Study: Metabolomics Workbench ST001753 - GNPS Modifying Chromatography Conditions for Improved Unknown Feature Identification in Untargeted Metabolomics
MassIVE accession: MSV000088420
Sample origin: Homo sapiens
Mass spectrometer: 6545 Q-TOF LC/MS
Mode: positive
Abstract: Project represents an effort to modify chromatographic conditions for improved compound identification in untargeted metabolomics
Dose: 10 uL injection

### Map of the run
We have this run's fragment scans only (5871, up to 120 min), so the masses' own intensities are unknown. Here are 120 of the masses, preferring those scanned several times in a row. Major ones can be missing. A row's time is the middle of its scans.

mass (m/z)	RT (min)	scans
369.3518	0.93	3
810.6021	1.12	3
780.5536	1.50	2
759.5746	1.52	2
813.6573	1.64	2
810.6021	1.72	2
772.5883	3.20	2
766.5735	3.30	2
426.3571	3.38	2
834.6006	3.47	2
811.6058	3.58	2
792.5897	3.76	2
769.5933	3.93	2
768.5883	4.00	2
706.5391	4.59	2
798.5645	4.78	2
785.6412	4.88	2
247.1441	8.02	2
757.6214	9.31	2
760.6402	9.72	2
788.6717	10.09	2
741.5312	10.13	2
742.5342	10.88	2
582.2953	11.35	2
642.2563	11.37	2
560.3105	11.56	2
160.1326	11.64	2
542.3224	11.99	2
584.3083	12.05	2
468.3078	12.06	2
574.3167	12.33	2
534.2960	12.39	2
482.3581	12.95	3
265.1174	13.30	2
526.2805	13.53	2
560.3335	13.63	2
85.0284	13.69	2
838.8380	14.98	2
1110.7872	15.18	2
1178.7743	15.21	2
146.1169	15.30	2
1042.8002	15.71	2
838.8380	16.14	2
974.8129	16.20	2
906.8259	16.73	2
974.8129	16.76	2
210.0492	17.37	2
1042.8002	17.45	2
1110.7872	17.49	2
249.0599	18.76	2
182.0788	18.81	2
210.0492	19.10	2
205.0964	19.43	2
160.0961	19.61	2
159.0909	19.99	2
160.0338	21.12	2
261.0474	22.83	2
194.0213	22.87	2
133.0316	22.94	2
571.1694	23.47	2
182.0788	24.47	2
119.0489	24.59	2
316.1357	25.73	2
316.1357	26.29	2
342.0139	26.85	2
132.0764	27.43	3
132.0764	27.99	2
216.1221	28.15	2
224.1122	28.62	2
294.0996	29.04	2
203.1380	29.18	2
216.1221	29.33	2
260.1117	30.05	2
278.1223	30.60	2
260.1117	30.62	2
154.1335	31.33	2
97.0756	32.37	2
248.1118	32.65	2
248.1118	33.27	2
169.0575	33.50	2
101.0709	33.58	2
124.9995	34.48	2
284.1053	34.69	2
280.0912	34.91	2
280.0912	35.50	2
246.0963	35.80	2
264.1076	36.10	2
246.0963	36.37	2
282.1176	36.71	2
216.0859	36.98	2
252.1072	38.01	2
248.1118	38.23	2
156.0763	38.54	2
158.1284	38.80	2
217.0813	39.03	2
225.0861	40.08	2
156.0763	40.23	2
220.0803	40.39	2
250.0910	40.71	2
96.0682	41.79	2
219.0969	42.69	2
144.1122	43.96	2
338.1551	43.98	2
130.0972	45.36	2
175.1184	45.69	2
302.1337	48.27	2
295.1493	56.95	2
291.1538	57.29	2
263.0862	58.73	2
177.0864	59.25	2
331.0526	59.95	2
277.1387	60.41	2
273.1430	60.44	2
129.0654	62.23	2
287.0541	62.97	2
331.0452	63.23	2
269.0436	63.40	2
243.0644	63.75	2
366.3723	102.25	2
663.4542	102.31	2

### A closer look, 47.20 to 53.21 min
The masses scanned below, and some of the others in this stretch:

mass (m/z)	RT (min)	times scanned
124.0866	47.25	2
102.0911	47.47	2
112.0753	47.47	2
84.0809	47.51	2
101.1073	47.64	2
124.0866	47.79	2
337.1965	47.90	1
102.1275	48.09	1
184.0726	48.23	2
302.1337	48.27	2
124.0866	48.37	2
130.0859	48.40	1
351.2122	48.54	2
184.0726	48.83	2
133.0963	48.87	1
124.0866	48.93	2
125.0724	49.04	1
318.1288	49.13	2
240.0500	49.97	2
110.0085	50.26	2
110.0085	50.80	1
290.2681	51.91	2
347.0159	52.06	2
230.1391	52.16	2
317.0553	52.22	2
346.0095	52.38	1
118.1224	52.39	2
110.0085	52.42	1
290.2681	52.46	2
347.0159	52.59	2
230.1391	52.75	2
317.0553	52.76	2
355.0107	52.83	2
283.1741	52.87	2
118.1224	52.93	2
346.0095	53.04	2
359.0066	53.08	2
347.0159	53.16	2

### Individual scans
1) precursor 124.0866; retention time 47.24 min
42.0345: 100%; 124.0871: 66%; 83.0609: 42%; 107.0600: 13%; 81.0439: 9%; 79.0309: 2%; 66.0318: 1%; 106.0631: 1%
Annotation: The ion is C6H10N3+. Confidence 1.00.
Annotated peaks:
42.0345 = C2H4N+
81.0439 = C4H5N2+
83.0609 = C4H7N2+
107.0600 = C6H7N2+
124.0871 = C6H10N3+ precursor

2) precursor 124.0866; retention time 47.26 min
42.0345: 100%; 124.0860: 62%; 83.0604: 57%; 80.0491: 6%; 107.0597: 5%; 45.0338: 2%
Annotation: The ion is C6H10N3+. Confidence 1.00.
Annotated peaks:
42.0345 = C2H4N+
80.0491 = C5H6N+
83.0604 = C4H7N2+
107.0597 = C6H7N2+
124.0860 = C6H10N3+ precursor

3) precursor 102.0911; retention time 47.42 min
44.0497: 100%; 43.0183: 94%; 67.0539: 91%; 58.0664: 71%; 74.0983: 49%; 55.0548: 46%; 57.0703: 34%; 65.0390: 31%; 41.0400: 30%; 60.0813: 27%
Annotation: The ion is C5H12NO+. Confidence 1.00. Class: Organooxygen compounds.
Annotated peaks:
43.0183 = C2H3O+
44.0497 = C2H6N+
55.0548 = C4H7+
57.0703 = C4H9+
60.0813 = C3H10N+
67.0539 = C5H7+

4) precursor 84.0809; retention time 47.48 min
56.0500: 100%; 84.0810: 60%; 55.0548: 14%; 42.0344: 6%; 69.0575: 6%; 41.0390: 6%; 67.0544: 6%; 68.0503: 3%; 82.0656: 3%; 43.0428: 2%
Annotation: The ion is C5H10N+. Confidence 1.00.
Annotated peaks:
41.0390 = C3H5+
42.0344 = C2H4N+
55.0548 = C4H7+
56.0500 = C3H6N+
67.0544 = C5H7+
84.0810 = C5H10N+ precursor

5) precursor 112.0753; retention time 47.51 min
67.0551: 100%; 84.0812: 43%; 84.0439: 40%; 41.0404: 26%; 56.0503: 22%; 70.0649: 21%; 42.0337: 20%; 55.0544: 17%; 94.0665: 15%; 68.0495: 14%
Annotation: The ion is C6H10NO+. Confidence 1.00.
Annotated peaks:
42.0337 = C2H4N+
55.0544 = C4H7+
56.0503 = C3H6N+
67.0551 = C5H7+
68.0495 = C4H6N+
70.0649 = C4H8N+
84.0439 = C4H6NO+
84.0812 = C5H10N+

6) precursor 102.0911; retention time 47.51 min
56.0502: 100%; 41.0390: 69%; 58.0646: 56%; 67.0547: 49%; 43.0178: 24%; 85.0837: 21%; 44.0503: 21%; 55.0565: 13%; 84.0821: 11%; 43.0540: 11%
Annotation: The ion is C5H12NO+. Confidence 1.00.
Annotated peaks:
41.0390 = C3H5+
43.0178 = C2H3O+
43.0540 = C3H7+
44.0503 = C2H6N+
56.0502 = C3H6N+
58.0646 = C3H8N+
67.0547 = C5H7+

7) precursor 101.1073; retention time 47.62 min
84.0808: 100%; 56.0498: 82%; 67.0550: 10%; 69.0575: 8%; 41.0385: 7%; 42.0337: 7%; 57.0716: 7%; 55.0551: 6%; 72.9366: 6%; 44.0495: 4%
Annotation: C5H13N2+; most likely C5H12N2 as [M+H]+. No structure assigned. Confidence 0.95.
Annotated peaks:
41.0385 = C3H5+
42.0337 = C2H4N+
55.0551 = C4H7+
56.0498 = C3H6N+
84.0808 = C5H10N+
Structure candidates for C5H12N2 [M+H]+, most likely first:
piperidin-3-amine, NC1CCCNC1, p=12%
piperidin-4-amine, NC1CCNCC1, p=12%
NCC1CCCN1, p=11%
not listed, p=65%

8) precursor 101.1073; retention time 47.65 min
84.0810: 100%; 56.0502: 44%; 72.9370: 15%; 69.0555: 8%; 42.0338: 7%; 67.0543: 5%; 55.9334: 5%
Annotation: C5H13N2+; most likely C5H12N2 as [M+H]+. No structure assigned. Confidence 0.96.
Annotated peaks:
42.0338 = C2H4N+
56.0502 = C3H6N+
84.0810 = C5H10N+
Structure candidates for C5H12N2 [M+H]+, most likely first:
piperidin-3-amine, NC1CCCNC1, p=12%
piperidin-4-amine, NC1CCNCC1, p=12%
NCC1CCCN1, p=11%
not listed, p=65%

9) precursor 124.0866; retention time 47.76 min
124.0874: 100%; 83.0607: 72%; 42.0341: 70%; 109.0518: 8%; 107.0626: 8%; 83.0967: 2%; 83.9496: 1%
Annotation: The ion is C6H10N3+. Possibly formed in the source. Confidence 0.98.
Annotated peaks:
42.0341 = C2H4N+
83.0607 = C4H7N2+
124.0874 = C6H10N3+ precursor

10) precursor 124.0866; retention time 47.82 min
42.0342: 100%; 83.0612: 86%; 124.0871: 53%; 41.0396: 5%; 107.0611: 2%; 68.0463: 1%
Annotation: The ion is C6H10N3+. Confidence 0.98.
Annotated peaks:
41.0396 = C3H5+
42.0342 = C2H4N+
83.0612 = C4H7N2+
124.0871 = C6H10N3+ precursor

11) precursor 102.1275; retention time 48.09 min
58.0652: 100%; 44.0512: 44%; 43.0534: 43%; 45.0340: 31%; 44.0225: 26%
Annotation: C6H16N+; most likely C6H15N as [M+H]+. No structure assigned. Confidence 0.97. Class: Organonitrogen compounds.
Annotated peaks:
43.0534 = C3H7+
58.0652 = C3H8N+
Structure candidates for C6H15N [M+H]+, most likely first:
Triethylamine, CCN(CC)CC, p=28%
1,3-Dimethylbutylamine, CC(C)CC(C)N, p=6%
N,N-dimethylbutylamine, CCCCN(C)C, p=4%
not listed, p=62%

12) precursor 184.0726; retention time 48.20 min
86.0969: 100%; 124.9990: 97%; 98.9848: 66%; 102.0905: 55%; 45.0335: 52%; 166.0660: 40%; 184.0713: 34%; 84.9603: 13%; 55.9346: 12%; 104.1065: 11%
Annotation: Best ion formula, uncertain: C5H15NO4P+. Confidence 0.81. Class: Organonitrogen compounds.
Annotated peaks:
45.0335 = C2H5O+
86.0969 = C5H12N+
98.9848 = H4O4P+
102.0905 = C5H12NO+
104.1065 = C5H14NO+
124.9990 = C2H6O4P+
184.0713 = C5H15NO4P+ precursor

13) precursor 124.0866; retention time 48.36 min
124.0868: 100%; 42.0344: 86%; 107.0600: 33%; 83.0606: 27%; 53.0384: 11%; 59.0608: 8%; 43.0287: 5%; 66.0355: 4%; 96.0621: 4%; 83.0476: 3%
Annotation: The ion is C6H10N3+. Confidence 1.00.
Annotated peaks:
42.0344 = C2H4N+
53.0384 = C4H5+
59.0608 = C2H7N2+
83.0606 = C4H7N2+
107.0600 = C6H7N2+
124.0868 = C6H10N3+ precursor

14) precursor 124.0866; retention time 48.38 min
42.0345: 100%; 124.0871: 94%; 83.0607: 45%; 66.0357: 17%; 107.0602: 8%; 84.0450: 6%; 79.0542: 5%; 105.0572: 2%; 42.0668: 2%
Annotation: The ion is C6H10N3+. Confidence 0.98.
Annotated peaks:
42.0345 = C2H4N+
83.0607 = C4H7N2+
107.0602 = C6H7N2+
124.0871 = C6H10N3+ precursor

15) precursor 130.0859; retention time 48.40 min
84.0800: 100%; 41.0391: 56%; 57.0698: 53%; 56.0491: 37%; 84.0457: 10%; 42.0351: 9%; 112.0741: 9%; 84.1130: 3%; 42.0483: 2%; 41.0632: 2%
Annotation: C6H12NO2+; most likely C6H11NO2 as [M+H]+. No structure assigned. Confidence 0.92. Class: Carboxylic acids and derivatives.
Annotated peaks:
41.0391 = C3H5+
56.0491 = C3H6N+
57.0698 = C4H9+
84.0800 = C5H10N+

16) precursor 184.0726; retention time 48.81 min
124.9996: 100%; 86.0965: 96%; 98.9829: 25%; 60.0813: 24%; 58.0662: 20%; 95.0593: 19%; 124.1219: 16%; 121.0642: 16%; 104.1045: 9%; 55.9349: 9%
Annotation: The ion is C5H15NO4P+. Confidence 1.00.
Annotated peaks:
58.0662 = C3H8N+
60.0813 = C3H10N+
86.0965 = C5H12N+
124.9996 = C2H6O4P+

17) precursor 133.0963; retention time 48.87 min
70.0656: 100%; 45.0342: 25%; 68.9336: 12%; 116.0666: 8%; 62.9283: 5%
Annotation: C5H13N2O2+; most likely C5H12N2O2 as [M+H]+. No structure assigned. Confidence 0.95. Class: Carboxylic acids and derivatives.
Annotated peaks:
45.0342 = C2H5O+
70.0656 = C4H8N+
Structure candidates for C5H12N2O2 [M+H]+, most likely first:
Ornithine, NCCCC(N)C(=O)O, p=39%
not listed, p=61%

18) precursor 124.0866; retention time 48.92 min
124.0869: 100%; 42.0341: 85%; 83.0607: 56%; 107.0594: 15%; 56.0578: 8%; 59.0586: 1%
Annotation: The ion is C6H10N3+. Confidence 1.00.
Annotated peaks:
42.0341 = C2H4N+
83.0607 = C4H7N2+
107.0594 = C6H7N2+
124.0869 = C6H10N3+ precursor

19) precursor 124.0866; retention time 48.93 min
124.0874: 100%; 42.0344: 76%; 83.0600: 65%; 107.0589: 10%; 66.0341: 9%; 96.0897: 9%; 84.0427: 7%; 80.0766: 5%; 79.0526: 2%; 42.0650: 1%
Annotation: The ion is C6H10N3+. Confidence 1.00.
Annotated peaks:
42.0344 = C2H4N+
66.0341 = C4H4N+
83.0600 = C4H7N2+
124.0874 = C6H10N3+ precursor

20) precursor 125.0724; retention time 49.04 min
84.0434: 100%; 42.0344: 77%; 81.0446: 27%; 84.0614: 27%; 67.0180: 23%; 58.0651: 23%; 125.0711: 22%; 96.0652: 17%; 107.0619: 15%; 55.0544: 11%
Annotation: The ion is C6H9N2O+. Confidence 0.91.
Annotated peaks:
42.0344 = C2H4N+
55.0544 = C4H7+
58.0651 = C3H8N+
67.0180 = C4H3O+
81.0446 = C4H5N2+
84.0434 = C4H6NO+
125.0711 = C6H9N2O+ precursor

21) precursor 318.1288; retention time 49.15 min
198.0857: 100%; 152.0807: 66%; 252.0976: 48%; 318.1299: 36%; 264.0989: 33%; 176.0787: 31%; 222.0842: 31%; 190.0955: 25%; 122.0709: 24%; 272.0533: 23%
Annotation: C12H20N3O7+; most likely C12H19N3O7 as [M+H]+. No structure assigned. Confidence 0.91.
Annotated peaks:
122.0709 = C6H8N3+
152.0807 = C7H10N3O+
252.0976 = C11H14N3O4+
264.0989 = C12H14N3O4+
318.1299 = C12H20N3O7+ precursor

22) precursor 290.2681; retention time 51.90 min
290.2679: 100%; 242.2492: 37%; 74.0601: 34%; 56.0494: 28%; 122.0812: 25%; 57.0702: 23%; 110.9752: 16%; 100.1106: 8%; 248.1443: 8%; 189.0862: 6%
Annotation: C16H36NO3+; most likely C16H35NO3 as [M+H]+. No structure assigned. Confidence 0.75.
Annotated peaks:
56.0494 = C3H6N+
57.0702 = C4H9+
74.0601 = C3H8NO+
122.0812 = C4H12NO3+
242.2492 = C15H32NO+
290.2679 = C16H36NO3+ precursor
Structure candidates for C16H35NO3 [M+H]+, most likely first:
N,N-bis(2-hydroxyethyl)dodecan-1-amine oxide, CCCCCCCCCCCC[N+]([O-])(CCO)CCO, p=38%
not listed, p=62%

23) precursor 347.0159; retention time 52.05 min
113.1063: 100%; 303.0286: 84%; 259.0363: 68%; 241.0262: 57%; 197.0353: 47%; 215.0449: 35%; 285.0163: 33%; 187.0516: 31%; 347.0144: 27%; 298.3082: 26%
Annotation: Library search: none. No confident formula. By mass alone: 113.1063 C6H13N2+.

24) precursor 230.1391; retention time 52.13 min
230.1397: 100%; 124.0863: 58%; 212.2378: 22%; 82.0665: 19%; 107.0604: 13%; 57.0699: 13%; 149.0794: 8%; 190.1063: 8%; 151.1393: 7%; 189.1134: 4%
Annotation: The ion is C12H16N5+. Confidence 0.98. Class: Diazines. A better scan would help confirm this.
Annotated peaks:
57.0699 = C4H9+
107.0604 = C6H7N2+
124.0863 = C6H10N3+
189.1134 = C10H13N4+
230.1397 = C12H16N5+ precursor

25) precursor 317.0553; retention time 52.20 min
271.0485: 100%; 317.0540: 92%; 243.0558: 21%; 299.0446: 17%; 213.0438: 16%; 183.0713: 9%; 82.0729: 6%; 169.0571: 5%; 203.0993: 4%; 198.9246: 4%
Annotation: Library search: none. Candidate ion formulas, none certain: C10H13N4O6S+, score 0.15. Mass differences fit H2O to 299.0446, C2H2O3 to 243.0558.

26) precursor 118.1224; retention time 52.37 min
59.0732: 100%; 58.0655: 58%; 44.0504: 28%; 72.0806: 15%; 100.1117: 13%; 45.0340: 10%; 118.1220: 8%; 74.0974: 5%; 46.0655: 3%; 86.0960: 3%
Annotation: [M+H]+ of C6H15NO, probably N,N-Diethylethanolamine, CCN(CC)CCO. Confidence 0.80. Class: Organonitrogen compounds.
Annotated peaks:
44.0504 = C2H6N+
45.0340 = C2H5O+
58.0655 = C3H8N+
72.0806 = C4H10N+
74.0974 = C4H12N+
100.1117 = C6H14N+
118.1220 = C6H16NO+ precursor
Structure candidates for C6H15NO [M+H]+, most likely first:
N,N-Diethylethanolamine, CCN(CC)CCO, p=80%
not listed, p=20%

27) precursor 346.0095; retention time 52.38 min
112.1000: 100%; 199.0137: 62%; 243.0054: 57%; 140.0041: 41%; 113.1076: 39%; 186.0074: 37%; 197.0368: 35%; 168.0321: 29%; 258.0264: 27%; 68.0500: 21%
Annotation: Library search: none. No confident formula. By mass alone: 113.1076 C6H13N2+, 68.0500 C4H6N+.

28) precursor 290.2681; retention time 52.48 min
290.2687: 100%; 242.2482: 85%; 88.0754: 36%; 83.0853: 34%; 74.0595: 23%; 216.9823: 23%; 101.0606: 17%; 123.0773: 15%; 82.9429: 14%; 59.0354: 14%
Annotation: C16H36NO3+; most likely C16H35NO3 as [M+H]+. No structure assigned. A better scan would help confirm this. Confidence 0.77.
Annotated peaks:
74.0595 = C3H8NO+
83.0853 = C6H11+
88.0754 = C4H10NO+
101.0606 = C5H9O2+
242.2482 = C15H32NO+
290.2687 = C16H36NO3+ precursor

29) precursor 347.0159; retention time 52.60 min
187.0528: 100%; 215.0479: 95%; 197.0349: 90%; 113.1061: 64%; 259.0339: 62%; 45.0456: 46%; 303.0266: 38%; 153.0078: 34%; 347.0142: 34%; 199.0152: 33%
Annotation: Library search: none. Candidate ion formulas, none certain: C9H14N2NaO7P2+, score 0.12. Mass differences fit CO2 to 303.0266. By mass alone: 113.1061 C6H13N2+.

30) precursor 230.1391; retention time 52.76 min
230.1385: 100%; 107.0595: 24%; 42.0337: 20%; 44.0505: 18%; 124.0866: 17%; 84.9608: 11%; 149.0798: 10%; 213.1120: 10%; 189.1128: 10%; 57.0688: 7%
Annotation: Best ion formula, uncertain: C12H16N5+. Confidence 0.80.
Annotated peaks:
42.0337 = C2H4N+
44.0505 = C2H6N+
57.0688 = C4H9+
107.0595 = C6H7N2+
124.0866 = C6H10N3+
189.1128 = C10H13N4+
213.1120 = C12H13N4+
230.1385 = C12H16N5+ precursor

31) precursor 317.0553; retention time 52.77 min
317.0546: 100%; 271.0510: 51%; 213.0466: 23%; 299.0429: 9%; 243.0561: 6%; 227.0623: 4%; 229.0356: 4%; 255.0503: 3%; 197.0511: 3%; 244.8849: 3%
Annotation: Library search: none. Candidate ion formulas, none certain: C15H10FN2O5+, score 0.74; C13H14N2NaO4S+, score 0.15. If right, neutral C15H9FN2O5, [M+H]+. Under C15H10FN2O5+: fragment formulas: 271.0510 C14H8FN2O3+, 243.0561 C13H8FN2O2+, 227.0623 C13H8FN2O+, 213.0466 C12H6FN2O+, 197.0511 C12H6FN2+. Mass differences fit CH2O2 to 271.0510, C2H2O3 to 243.0561.

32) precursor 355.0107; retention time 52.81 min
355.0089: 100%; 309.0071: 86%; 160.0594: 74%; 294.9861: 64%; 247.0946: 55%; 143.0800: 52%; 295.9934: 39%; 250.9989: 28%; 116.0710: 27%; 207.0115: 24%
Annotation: Best ion formula, uncertain: C15H10ClF2N2O2S+.

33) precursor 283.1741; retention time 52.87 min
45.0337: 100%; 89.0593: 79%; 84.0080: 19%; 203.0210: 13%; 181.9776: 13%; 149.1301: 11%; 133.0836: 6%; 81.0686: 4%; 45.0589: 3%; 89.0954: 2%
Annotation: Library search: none. Candidate ion formulas, none certain: C12H27O7+, score 0.57. If right, neutral C12H26O7, [M+H]+. Under C12H27O7+: fragment formulas: 89.0593 C4H9O2+, 45.0337 C2H5O+.

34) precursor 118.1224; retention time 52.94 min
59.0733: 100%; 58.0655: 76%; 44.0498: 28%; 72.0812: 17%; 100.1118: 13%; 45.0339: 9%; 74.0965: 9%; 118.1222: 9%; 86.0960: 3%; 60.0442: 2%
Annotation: [M+H]+ of C6H15NO, probably N,N-Diethylethanolamine, CCN(CC)CCO. Confidence 0.80. Class: Organonitrogen compounds.
Annotated peaks:
44.0498 = C2H6N+
45.0339 = C2H5O+
58.0655 = C3H8N+
72.0812 = C4H10N+
74.0965 = C4H12N+
100.1118 = C6H14N+
118.1222 = C6H16NO+ precursor
Structure candidates for C6H15NO [M+H]+, most likely first:
N,N-Diethylethanolamine, CCN(CC)CCO, p=80%
not listed, p=20%

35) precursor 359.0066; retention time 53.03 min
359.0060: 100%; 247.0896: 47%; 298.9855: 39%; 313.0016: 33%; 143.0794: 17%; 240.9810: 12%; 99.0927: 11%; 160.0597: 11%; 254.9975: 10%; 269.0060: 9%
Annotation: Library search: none. No confident formula. Mass differences fit CH2O2 to 313.0016, C2H4O2 to 298.9855. By mass alone: 99.0927 C5H11N2+.

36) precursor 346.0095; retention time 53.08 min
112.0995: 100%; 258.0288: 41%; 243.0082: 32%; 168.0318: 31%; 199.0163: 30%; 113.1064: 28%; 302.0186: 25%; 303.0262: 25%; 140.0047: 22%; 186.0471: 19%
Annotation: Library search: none. No confident formula. Mass differences fit CO2 to 302.0186. By mass alone: 113.1064 C6H13N2+.

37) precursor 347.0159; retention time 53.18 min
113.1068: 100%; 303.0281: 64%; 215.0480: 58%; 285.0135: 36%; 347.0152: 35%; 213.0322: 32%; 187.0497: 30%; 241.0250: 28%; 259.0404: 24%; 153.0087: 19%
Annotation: Best ion formula, uncertain: C10H16N2NaO4S3+. A better scan would help confirm this. Confidence 0.73.
Annotated peaks:
113.1068 = C6H13N2+
153.0087 = C4H6N2NaOS+
213.0322 = C8H9N2O3S+
215.0480 = C8H11N2O3S+
241.0250 = C7H10N2NaO4S+
303.0281 = C9H16N2NaO2S3+
347.0152 = C10H16N2NaO4S3+ precursor

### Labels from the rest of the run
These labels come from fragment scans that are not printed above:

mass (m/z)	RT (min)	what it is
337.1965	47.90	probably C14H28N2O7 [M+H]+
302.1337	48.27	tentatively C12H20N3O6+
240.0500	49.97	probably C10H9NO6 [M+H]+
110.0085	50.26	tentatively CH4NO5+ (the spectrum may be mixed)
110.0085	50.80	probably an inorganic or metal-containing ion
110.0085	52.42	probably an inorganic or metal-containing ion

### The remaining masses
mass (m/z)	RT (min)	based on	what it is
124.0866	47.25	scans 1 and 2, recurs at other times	C6H10N3+ (perhaps background, or a peak's tail)
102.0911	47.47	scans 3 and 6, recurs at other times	C5H12NO+ (perhaps background, or a peak's tail)
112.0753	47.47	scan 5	C6H10NO+
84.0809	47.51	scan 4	C5H10N+
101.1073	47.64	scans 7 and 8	probably C5H12N2 [M+H]+
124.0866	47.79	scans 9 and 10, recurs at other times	C6H10N3+ (perhaps background, or a peak's tail)
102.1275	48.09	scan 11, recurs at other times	probably C6H15N [M+H]+ (perhaps background, or a peak's tail)
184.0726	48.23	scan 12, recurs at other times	tentatively C5H15NO4P+ (perhaps background, or a peak's tail)
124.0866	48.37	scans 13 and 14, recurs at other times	C6H10N3+ (perhaps background, or a peak's tail)
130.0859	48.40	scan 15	probably C6H11NO2 [M+H]+
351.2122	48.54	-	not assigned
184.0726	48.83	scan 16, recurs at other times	C5H15NO4P+ (perhaps background, or a peak's tail)
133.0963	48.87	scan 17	probably C5H12N2O2 [M+H]+
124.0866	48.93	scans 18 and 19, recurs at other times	C6H10N3+ (perhaps background, or a peak's tail)
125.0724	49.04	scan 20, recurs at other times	C6H9N2O+ (perhaps background, or a peak's tail)
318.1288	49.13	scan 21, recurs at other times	probably C12H19N3O7 [M+H]+ (perhaps background, or a peak's tail)
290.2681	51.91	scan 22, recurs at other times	probably C16H35NO3 [M+H]+ (perhaps background, or a peak's tail)
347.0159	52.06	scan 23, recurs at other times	not assigned (perhaps background, or a peak's tail)
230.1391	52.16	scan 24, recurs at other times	probably C12H16N5+ (perhaps background, or a peak's tail)
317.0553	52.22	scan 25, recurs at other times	not assigned (perhaps background, or a peak's tail)
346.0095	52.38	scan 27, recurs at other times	not assigned (perhaps background, or a peak's tail)
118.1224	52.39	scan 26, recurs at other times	likely N,N-Diethylethanolamine, C6H15NO [M+H]+, usually a lab contaminant (perhaps background, or a peak's tail)
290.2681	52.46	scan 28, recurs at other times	probably C16H35NO3 [M+H]+ (perhaps background, or a peak's tail)
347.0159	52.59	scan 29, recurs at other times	not assigned (perhaps background, or a peak's tail)
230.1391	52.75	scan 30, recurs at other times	tentatively C12H16N5+ (perhaps background, or a peak's tail)
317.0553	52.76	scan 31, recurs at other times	not assigned (perhaps background, or a peak's tail)
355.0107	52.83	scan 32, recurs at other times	tentatively C15H10ClF2N2O2S+ (perhaps background, or a peak's tail)
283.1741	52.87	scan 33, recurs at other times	not assigned (perhaps background, or a peak's tail)
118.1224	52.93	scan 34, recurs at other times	likely N,N-Diethylethanolamine, C6H15NO [M+H]+, usually a lab contaminant (perhaps background, or a peak's tail)
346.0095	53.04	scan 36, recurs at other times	not assigned (perhaps background, or a peak's tail)
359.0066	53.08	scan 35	not assigned
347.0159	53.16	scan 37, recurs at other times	tentatively C10H16N2NaO4S3+ (perhaps background, or a peak's tail)